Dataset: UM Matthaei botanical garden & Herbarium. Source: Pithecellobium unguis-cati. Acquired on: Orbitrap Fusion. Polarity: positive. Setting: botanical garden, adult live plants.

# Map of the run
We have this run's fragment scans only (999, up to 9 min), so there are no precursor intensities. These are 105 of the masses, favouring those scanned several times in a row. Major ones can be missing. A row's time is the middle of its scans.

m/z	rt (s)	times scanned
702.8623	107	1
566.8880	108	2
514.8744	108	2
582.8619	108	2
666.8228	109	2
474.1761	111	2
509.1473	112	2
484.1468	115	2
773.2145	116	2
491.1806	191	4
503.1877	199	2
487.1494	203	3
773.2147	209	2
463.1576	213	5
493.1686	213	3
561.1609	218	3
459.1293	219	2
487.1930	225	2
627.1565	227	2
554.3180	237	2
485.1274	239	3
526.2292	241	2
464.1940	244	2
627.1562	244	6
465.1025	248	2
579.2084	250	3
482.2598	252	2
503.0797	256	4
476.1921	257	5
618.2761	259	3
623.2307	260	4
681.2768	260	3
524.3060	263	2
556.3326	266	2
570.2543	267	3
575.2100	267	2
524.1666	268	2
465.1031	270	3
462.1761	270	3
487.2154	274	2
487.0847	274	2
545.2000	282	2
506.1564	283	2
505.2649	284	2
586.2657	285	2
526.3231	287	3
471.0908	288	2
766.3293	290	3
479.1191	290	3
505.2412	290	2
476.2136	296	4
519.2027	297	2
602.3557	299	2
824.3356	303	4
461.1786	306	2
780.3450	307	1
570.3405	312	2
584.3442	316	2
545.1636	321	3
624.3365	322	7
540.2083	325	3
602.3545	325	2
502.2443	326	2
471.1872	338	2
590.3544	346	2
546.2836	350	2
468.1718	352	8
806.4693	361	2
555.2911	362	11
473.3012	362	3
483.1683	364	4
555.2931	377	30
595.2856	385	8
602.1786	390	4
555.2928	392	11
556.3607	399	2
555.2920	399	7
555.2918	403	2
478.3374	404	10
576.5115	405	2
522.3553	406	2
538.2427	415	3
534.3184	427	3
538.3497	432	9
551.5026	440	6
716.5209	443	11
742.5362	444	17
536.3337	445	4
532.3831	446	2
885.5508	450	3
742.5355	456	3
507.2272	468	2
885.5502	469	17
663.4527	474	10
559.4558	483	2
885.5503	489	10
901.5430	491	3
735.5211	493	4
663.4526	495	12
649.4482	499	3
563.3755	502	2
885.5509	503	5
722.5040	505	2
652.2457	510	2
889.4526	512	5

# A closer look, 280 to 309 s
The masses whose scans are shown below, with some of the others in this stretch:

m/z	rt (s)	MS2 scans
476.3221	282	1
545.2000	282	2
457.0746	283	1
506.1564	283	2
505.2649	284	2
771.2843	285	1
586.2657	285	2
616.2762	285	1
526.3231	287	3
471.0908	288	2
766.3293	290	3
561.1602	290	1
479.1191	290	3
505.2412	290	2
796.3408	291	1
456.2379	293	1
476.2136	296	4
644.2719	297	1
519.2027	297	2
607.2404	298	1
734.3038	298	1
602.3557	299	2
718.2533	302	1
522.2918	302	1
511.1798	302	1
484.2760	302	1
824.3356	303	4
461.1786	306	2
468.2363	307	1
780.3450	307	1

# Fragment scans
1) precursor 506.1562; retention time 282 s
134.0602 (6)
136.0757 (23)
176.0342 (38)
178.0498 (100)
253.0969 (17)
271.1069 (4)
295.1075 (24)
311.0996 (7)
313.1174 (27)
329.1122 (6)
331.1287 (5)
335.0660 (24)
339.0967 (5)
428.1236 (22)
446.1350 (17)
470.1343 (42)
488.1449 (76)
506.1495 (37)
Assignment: Mass differences fit C2H4O2 to 446.1350. Formula candidates: C26H24N3O8+ 0.34.

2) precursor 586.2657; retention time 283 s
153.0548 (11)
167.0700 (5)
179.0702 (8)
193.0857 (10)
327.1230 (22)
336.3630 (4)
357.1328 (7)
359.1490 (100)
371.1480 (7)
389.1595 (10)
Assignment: Formula candidates: C31H40NO10+ 0.51. Assuming C31H40NO10+: fragment formulas: 389.1595 C21H25O7+, 371.1480 C21H23O6+, 359.1490 C20H23O6+, 357.1328 C20H21O6+, 327.1230 C19H19O5+, 193.0857 C11H13O3+, 179.0702 C10H11O3+, 167.0700 C9H11O3+, 153.0548 C8H9O3+.

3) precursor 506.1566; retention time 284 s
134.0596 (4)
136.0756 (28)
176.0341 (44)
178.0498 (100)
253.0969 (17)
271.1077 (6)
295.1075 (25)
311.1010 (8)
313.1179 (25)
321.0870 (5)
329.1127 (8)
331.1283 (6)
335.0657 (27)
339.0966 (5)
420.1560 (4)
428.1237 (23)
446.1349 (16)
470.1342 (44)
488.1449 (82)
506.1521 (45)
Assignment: Mass differences fit C2H4O2 to 446.1349. Formula candidates: C26H24N3O8+ 0.18.

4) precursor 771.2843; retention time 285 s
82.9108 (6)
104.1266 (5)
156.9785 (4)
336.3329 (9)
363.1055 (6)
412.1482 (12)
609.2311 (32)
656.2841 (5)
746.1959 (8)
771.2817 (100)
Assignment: C37H48NaO16+; most likely C37H48O16 as [M+Na]+. No structure assigned. This scan alone may not settle the call. Estimated probability 0.86.
Peak assignments: 363.1055: C16H20NaO8+ | 412.1482: C30H20O2+• | 609.2311: C31H38NaO11+ | 771.2817: precursor

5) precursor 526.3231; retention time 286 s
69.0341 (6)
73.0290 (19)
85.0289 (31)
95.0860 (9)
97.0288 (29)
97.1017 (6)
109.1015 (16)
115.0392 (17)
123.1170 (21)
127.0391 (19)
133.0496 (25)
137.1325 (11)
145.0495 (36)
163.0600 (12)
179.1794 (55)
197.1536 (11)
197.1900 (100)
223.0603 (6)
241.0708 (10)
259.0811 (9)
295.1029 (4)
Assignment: [M+NH4]+ of C24H44O11; a weak lead is CC(O)CCC1C(C)CC(OC2OC(COC3OCC(O)(CO)C3O)C(O)C(O)C2O)CC1(C)C or something close to it. Estimated probability 0.51.
Peak assignments: 69.0341: C4H5O+ | 73.0290: C3H5O2+ | 85.0289: C4H5O2+ | 95.0860: C7H11+ | 97.0288: C5H5O2+ | 97.1017: C7H13+ | 109.1015: C8H13+ | 115.0392: C5H7O3+ | 123.1170: C9H15+ | 127.0391: C6H7O3+ | 133.0496: C5H9O4+ | 137.1325: C10H17+ | 145.0495: C6H9O4+ | 163.0600: C6H11O5+ | 179.1794: C13H23+ | 197.1536: C12H21O2+ | 197.1900: C13H25O+ | 223.0603: C11H11O5+ | 241.0708: C11H13O6+ | 259.0811: C11H15O7+ | 295.1029: C11H19O9+

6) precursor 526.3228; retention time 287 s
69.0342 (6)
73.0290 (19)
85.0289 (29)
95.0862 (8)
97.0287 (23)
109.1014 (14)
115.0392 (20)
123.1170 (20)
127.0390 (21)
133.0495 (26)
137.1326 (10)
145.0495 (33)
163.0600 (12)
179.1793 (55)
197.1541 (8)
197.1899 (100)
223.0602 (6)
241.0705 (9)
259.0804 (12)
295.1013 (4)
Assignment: [M+NH4]+ of C24H44O11; a weak lead is CC(O)CCC1C(C)CC(OC2OC(COC3OCC(O)(CO)C3O)C(O)C(O)C2O)CC1(C)C or something close to it. Estimated probability 0.51.
Peak assignments: 69.0342: C4H5O+ | 73.0290: C3H5O2+ | 85.0289: C4H5O2+ | 95.0862: C7H11+ | 97.0287: C5H5O2+ | 109.1014: C8H13+ | 115.0392: C5H7O3+ | 123.1170: C9H15+ | 127.0390: C6H7O3+ | 133.0495: C5H9O4+ | 137.1326: C10H17+ | 145.0495: C6H9O4+ | 163.0600: C6H11O5+ | 179.1793: C13H23+ | 197.1541: C12H21O2+ | 197.1899: C13H25O+ | 223.0602: C11H11O5+ | 241.0705: C11H13O6+

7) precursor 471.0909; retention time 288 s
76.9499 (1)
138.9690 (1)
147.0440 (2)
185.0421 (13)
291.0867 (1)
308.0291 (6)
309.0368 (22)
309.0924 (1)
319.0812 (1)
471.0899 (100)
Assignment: [M+Na]+ of C21H20O11; probably Kaempferol-3-O-glucoside, O=c1c(OC2OC(CO)C(O)C(O)C2O)c(-c2ccc(O)cc2)oc2cc(O)cc(O)c12 or a near isomer. Estimated probability 0.80.
Peak assignments: 147.0440: C9H7O2+ | 185.0421: C6H10NaO5+ | 291.0867: C15H15O6+ | 308.0291: C15H9NaO6+• | 309.0368: C15H10NaO6+ | 471.0899: precursor

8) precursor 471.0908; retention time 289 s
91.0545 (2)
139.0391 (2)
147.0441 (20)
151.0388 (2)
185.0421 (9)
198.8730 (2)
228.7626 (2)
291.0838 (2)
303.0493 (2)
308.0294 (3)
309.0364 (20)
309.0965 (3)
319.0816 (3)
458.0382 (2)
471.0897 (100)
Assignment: [M+Na]+ of C21H20O11; a weak lead is Kaempferol-3-O-glucoside, O=c1c(OC2OC(CO)C(O)C(O)C2O)c(-c2ccc(O)cc2)oc2cc(O)cc(O)c12 or something close to it. Estimated probability 0.69.
Peak assignments: 91.0545: C7H7+ | 139.0391: C7H7O3+ | 147.0441: C9H7O2+ | 151.0388: C8H7O3+ | 185.0421: C6H10NaO5+ | 291.0838: C13H16NaO6+ | 308.0294: C15H9NaO6+• | 309.0364: C15H10NaO6+ | 319.0816: C16H15O7+ | 471.0897: precursor

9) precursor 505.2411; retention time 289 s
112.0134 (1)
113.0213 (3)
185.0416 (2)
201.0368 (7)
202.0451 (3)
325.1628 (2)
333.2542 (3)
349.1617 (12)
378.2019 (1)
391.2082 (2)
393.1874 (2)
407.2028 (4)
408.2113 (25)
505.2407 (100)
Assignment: C25H38NaO9+; most likely C25H38O9 as [M+Na]+. No structure assigned. Estimated probability 0.86.
Peak assignments: 113.0213: C3H6NaO3+ | 185.0416: C6H10NaO5+ | 201.0368: C6H10NaO6+ | 325.1628: C15H26NaO6+ | 349.1617: C17H26NaO6+ | 391.2082: C20H32NaO6+ | 408.2113: C20H33NaO7+• | 505.2407: precursor

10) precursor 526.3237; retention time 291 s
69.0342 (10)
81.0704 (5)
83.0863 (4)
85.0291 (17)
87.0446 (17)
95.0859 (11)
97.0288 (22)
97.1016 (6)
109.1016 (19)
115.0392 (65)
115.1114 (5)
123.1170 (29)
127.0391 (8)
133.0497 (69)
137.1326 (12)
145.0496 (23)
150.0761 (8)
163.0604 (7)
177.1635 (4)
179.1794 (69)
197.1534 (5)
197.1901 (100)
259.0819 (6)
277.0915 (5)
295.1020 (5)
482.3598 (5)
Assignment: [M+NH4]+ of C24H44O11; a weak lead is CC(O)CCC1C(C)CC(OC2OC(COC3OCC(O)(CO)C3O)C(O)C(O)C2O)CC1(C)C or something close to it. Estimated probability 0.51.
Peak assignments: 69.0342: C4H5O+ | 81.0704: C6H9+ | 83.0863: C6H11+ | 85.0291: C4H5O2+ | 87.0446: C4H7O2+ | 95.0859: C7H11+ | 97.0288: C5H5O2+ | 97.1016: C7H13+ | 109.1016: C8H13+ | 115.0392: C5H7O3+ | 115.1114: C7H15O+ | 123.1170: C9H15+ | 127.0391: C6H7O3+ | 133.0497: C5H9O4+ | 137.1326: C10H17+ | 145.0496: C6H9O4+ | 150.0761: C5H12NO4+ | 163.0604: C6H11O5+ | 177.1635: C13H21+ | 179.1794: C13H23+ | 197.1534: C12H21O2+ | 197.1901: C13H25O+ | 259.0819: C11H15O7+ | 277.0915: C11H17O8+ | 295.1020: C11H19O9+

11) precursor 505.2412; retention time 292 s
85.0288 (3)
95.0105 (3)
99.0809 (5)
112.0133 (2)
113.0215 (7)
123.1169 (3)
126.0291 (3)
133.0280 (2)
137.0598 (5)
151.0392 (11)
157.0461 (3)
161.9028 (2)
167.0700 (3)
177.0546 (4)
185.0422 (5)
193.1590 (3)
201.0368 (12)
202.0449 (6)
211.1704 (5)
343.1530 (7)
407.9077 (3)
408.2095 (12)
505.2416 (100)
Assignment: Best ion formula, uncertain: C25H38NaO9+. Estimated probability 0.79.
Peak assignments: 85.0288: C4H5O2+ | 95.0105: C3H4NaO2+ | 99.0809: C6H11O+ | 113.0215: C3H6NaO3+ | 123.1169: C9H15+ | 133.0280: C8H5O2+ | 137.0598: C8H9O2+ | 151.0392: C8H7O3+ | 167.0700: C9H11O3+ | 177.0546: C10H9O3+ | 185.0422: C6H10NaO5+ | 193.1590: C13H21O+ | 201.0368: C6H10NaO6+ | 211.1704: C13H23O2+ | 343.1530: C18H24NaO5+ | 505.2416: precursor

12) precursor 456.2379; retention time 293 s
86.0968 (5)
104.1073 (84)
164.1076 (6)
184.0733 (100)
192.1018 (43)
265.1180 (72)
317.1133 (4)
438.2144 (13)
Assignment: Tentatively the lipid LPC 11:1;O2 (C19H38NO9P, [M+H]+). This scan alone may not settle the call. Estimated probability 0.75.
Peak assignments: 86.0968: C5H12N+ | 104.1073: C5H14NO+ | 164.1076: C10H14NO+ | 184.0733: C5H15NO4P+ | 192.1018: C11H14NO2+

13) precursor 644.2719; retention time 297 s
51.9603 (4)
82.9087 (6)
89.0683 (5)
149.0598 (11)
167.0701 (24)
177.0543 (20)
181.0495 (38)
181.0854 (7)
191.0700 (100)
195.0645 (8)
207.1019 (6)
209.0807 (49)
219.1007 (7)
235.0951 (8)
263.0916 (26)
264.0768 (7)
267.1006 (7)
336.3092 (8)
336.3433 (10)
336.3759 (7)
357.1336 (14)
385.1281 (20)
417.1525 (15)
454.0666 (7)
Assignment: C33H42NO12+; most likely C33H38O12 as [M+NH4]+. No structure assigned. Estimated probability 0.74.
Peak assignments: 149.0598: C9H9O2+ | 167.0701: C9H11O3+ | 177.0543: C10H9O3+ | 181.0495: C9H9O4+ | 181.0854: C10H13O3+ | 191.0700: C11H11O3+ | 207.1019: C12H15O3+ | 209.0807: C11H13O4+ | 263.0916: C14H15O5+ | 357.1336: C20H21O6+ | 385.1281: C21H21O7+

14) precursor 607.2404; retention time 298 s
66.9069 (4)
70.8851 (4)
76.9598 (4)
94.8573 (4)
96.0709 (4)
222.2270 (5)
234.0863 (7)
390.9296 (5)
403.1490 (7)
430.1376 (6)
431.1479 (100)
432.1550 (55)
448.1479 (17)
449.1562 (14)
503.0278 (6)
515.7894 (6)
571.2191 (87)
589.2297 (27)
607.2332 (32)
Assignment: Best ion formula, uncertain: C30H39O13+. This scan alone may not settle the call. Some main peaks are unassigned, so the spectrum may be mixed.

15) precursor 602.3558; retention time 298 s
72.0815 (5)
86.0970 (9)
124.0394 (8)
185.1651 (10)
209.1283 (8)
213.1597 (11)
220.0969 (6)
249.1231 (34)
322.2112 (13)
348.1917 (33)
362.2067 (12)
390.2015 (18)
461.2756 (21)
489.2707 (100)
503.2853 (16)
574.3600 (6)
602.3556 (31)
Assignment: C31H48N5O7+; most likely C31H47N5O7 as [M+H]+. No structure assigned. Estimated probability 0.89.
Peak assignments: 72.0815: C4H10N+ | 86.0970: C5H12N+ | 124.0394: C6H6NO2+ | 185.1651: C10H21N2O+ | 209.1283: C11H17N2O2+ | 213.1597: C11H21N2O2+ | 220.0969: C12H14NO3+ | 249.1231: C13H17N2O3+ | 348.1917: C18H26N3O4+ | 362.2067: C19H28N3O4+ | 461.2756: C24H37N4O5+ | 489.2707: C25H37N4O6+ | 503.2853: C26H39N4O6+ loss of C5H9NO | 574.3600: C30H48N5O6+ loss of CO | 602.3556: precursor

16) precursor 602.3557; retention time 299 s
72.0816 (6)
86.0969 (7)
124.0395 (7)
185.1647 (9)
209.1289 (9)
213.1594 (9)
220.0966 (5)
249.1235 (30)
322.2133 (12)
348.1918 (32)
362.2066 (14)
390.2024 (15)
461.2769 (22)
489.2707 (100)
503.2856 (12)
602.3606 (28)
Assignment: C31H48N5O7+; most likely C31H47N5O7 as [M+H]+. No structure assigned. Estimated probability 0.89.
Peak assignments: 72.0816: C4H10N+ | 86.0969: C5H12N+ | 124.0395: C6H6NO2+ | 185.1647: C10H21N2O+ | 209.1289: C11H17N2O2+ | 213.1594: C11H21N2O2+ | 220.0966: C12H14NO3+ | 249.1235: C13H17N2O3+ | 322.2133: C17H28N3O3+ | 348.1918: C18H26N3O4+ | 390.2024: C20H28N3O5+ | 461.2769: C24H37N4O5+ | 489.2707: C25H37N4O6+ | 503.2856: C26H39N4O6+ loss of C5H9NO | 602.3606: precursor

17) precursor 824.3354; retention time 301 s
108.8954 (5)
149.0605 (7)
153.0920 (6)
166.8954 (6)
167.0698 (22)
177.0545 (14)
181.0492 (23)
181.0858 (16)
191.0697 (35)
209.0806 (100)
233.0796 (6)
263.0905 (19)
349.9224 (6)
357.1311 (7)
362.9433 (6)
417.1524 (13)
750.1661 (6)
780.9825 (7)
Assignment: C39H54NO18+; most likely C39H50O18 as [M+NH4]+. No structure assigned. This ion alone may not settle the call. Estimated probability 0.73.
Peak assignments: 149.0605: C9H9O2+ | 153.0920: C9H13O2+ | 167.0698: C9H11O3+ | 177.0545: C10H9O3+ | 181.0492: C9H9O4+ | 181.0858: C10H13O3+ | 209.0806: C11H13O4+ | 417.1524: C32H19N+•

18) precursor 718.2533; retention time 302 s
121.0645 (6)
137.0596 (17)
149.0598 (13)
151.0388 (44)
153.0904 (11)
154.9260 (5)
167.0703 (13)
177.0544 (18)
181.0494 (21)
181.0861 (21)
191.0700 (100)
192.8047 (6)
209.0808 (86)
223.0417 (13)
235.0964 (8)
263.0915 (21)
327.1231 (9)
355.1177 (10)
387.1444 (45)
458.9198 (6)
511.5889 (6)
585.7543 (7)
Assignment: Formula candidates: C31H44NO18+ 0.33; C29H45NNaO18+ 0.09.

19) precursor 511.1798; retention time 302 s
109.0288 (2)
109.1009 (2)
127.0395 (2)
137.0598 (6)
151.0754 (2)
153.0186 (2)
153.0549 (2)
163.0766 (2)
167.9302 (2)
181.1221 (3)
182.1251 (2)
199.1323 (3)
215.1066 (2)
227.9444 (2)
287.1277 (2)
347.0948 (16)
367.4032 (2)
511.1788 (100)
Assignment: C22H32NaO12+; most likely C22H32O12 as [M+Na]+. No structure assigned. This scan alone may not settle the call. Estimated probability 0.72.
Peak assignments: 109.0288: C6H5O2+ | 109.1009: C8H13+ | 127.0395: C6H7O3+ | 137.0598: C8H9O2+ | 151.0754: C9H11O2+ | 153.0186: C7H5O4+ | 153.0549: C8H9O3+ | 163.0766: C10H11O2+ | 181.1221: C11H17O2+ | 215.1066: C14H15O2+ | 347.0948: C12H20NaO10+ | 511.1788: precursor

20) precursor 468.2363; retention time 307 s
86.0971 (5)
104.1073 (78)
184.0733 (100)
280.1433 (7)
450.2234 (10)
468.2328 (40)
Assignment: Tentatively the lipid LPC 12:2;O2 (C20H38NO9P, [M+H]+). Estimated probability 0.57.
Peak assignments: 86.0971: C5H12N+ | 104.1073: C5H14NO+ | 184.0733: C5H15NO4P+ | 468.2328: precursor

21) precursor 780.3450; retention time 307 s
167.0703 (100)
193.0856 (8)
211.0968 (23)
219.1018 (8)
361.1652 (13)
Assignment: C38H54NO16+; most likely C38H50O16 as [M+NH4]+. No structure assigned. Estimated probability 0.83.
Peak assignments: 167.0703: C9H11O3+ | 193.0856: C11H13O3+ | 211.0968: C11H15O4+ | 219.1018: C13H15O3+ | 361.1652: C20H25O6+

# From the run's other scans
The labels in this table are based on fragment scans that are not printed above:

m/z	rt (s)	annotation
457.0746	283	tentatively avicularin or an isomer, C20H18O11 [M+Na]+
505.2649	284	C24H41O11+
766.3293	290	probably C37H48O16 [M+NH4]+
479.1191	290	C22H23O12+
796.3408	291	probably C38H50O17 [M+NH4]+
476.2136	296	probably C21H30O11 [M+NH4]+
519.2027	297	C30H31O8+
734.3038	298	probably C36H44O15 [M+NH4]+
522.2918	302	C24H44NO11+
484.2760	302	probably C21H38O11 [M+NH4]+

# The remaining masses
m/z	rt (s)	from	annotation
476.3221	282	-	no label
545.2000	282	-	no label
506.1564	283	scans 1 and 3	no label
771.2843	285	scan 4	probably C37H48O16 [M+Na]+
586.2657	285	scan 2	no label
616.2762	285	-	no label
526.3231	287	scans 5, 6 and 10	tentatively CC(O)CCC1C(C)CC(OC2OC(COC3OCC(O)(CO)C3O)C(O)C(O)C2O)CC1(C)C or an isomer, C24H44O11 [M+NH4]+
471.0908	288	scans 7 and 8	likely Kaempferol-3-O-glucoside or an isomer, C21H20O11 [M+Na]+
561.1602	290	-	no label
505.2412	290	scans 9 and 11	probably C25H38O9 [M+Na]+
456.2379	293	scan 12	tentatively LPC 11:1;O2, C19H38NO9P [M+H]+
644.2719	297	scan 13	probably C33H38O12 [M+NH4]+
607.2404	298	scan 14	tentatively C30H39O13+ (the spectrum may be mixed)
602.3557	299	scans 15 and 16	probably C31H47N5O7 [M+H]+
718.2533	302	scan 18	no label
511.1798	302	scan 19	probably C22H32O12 [M+Na]+
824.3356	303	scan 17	probably C39H50O18 [M+NH4]+
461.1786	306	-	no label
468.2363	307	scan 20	tentatively LPC 12:2;O2, C20H38NO9P [M+H]+
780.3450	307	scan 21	probably C38H50O16 [M+NH4]+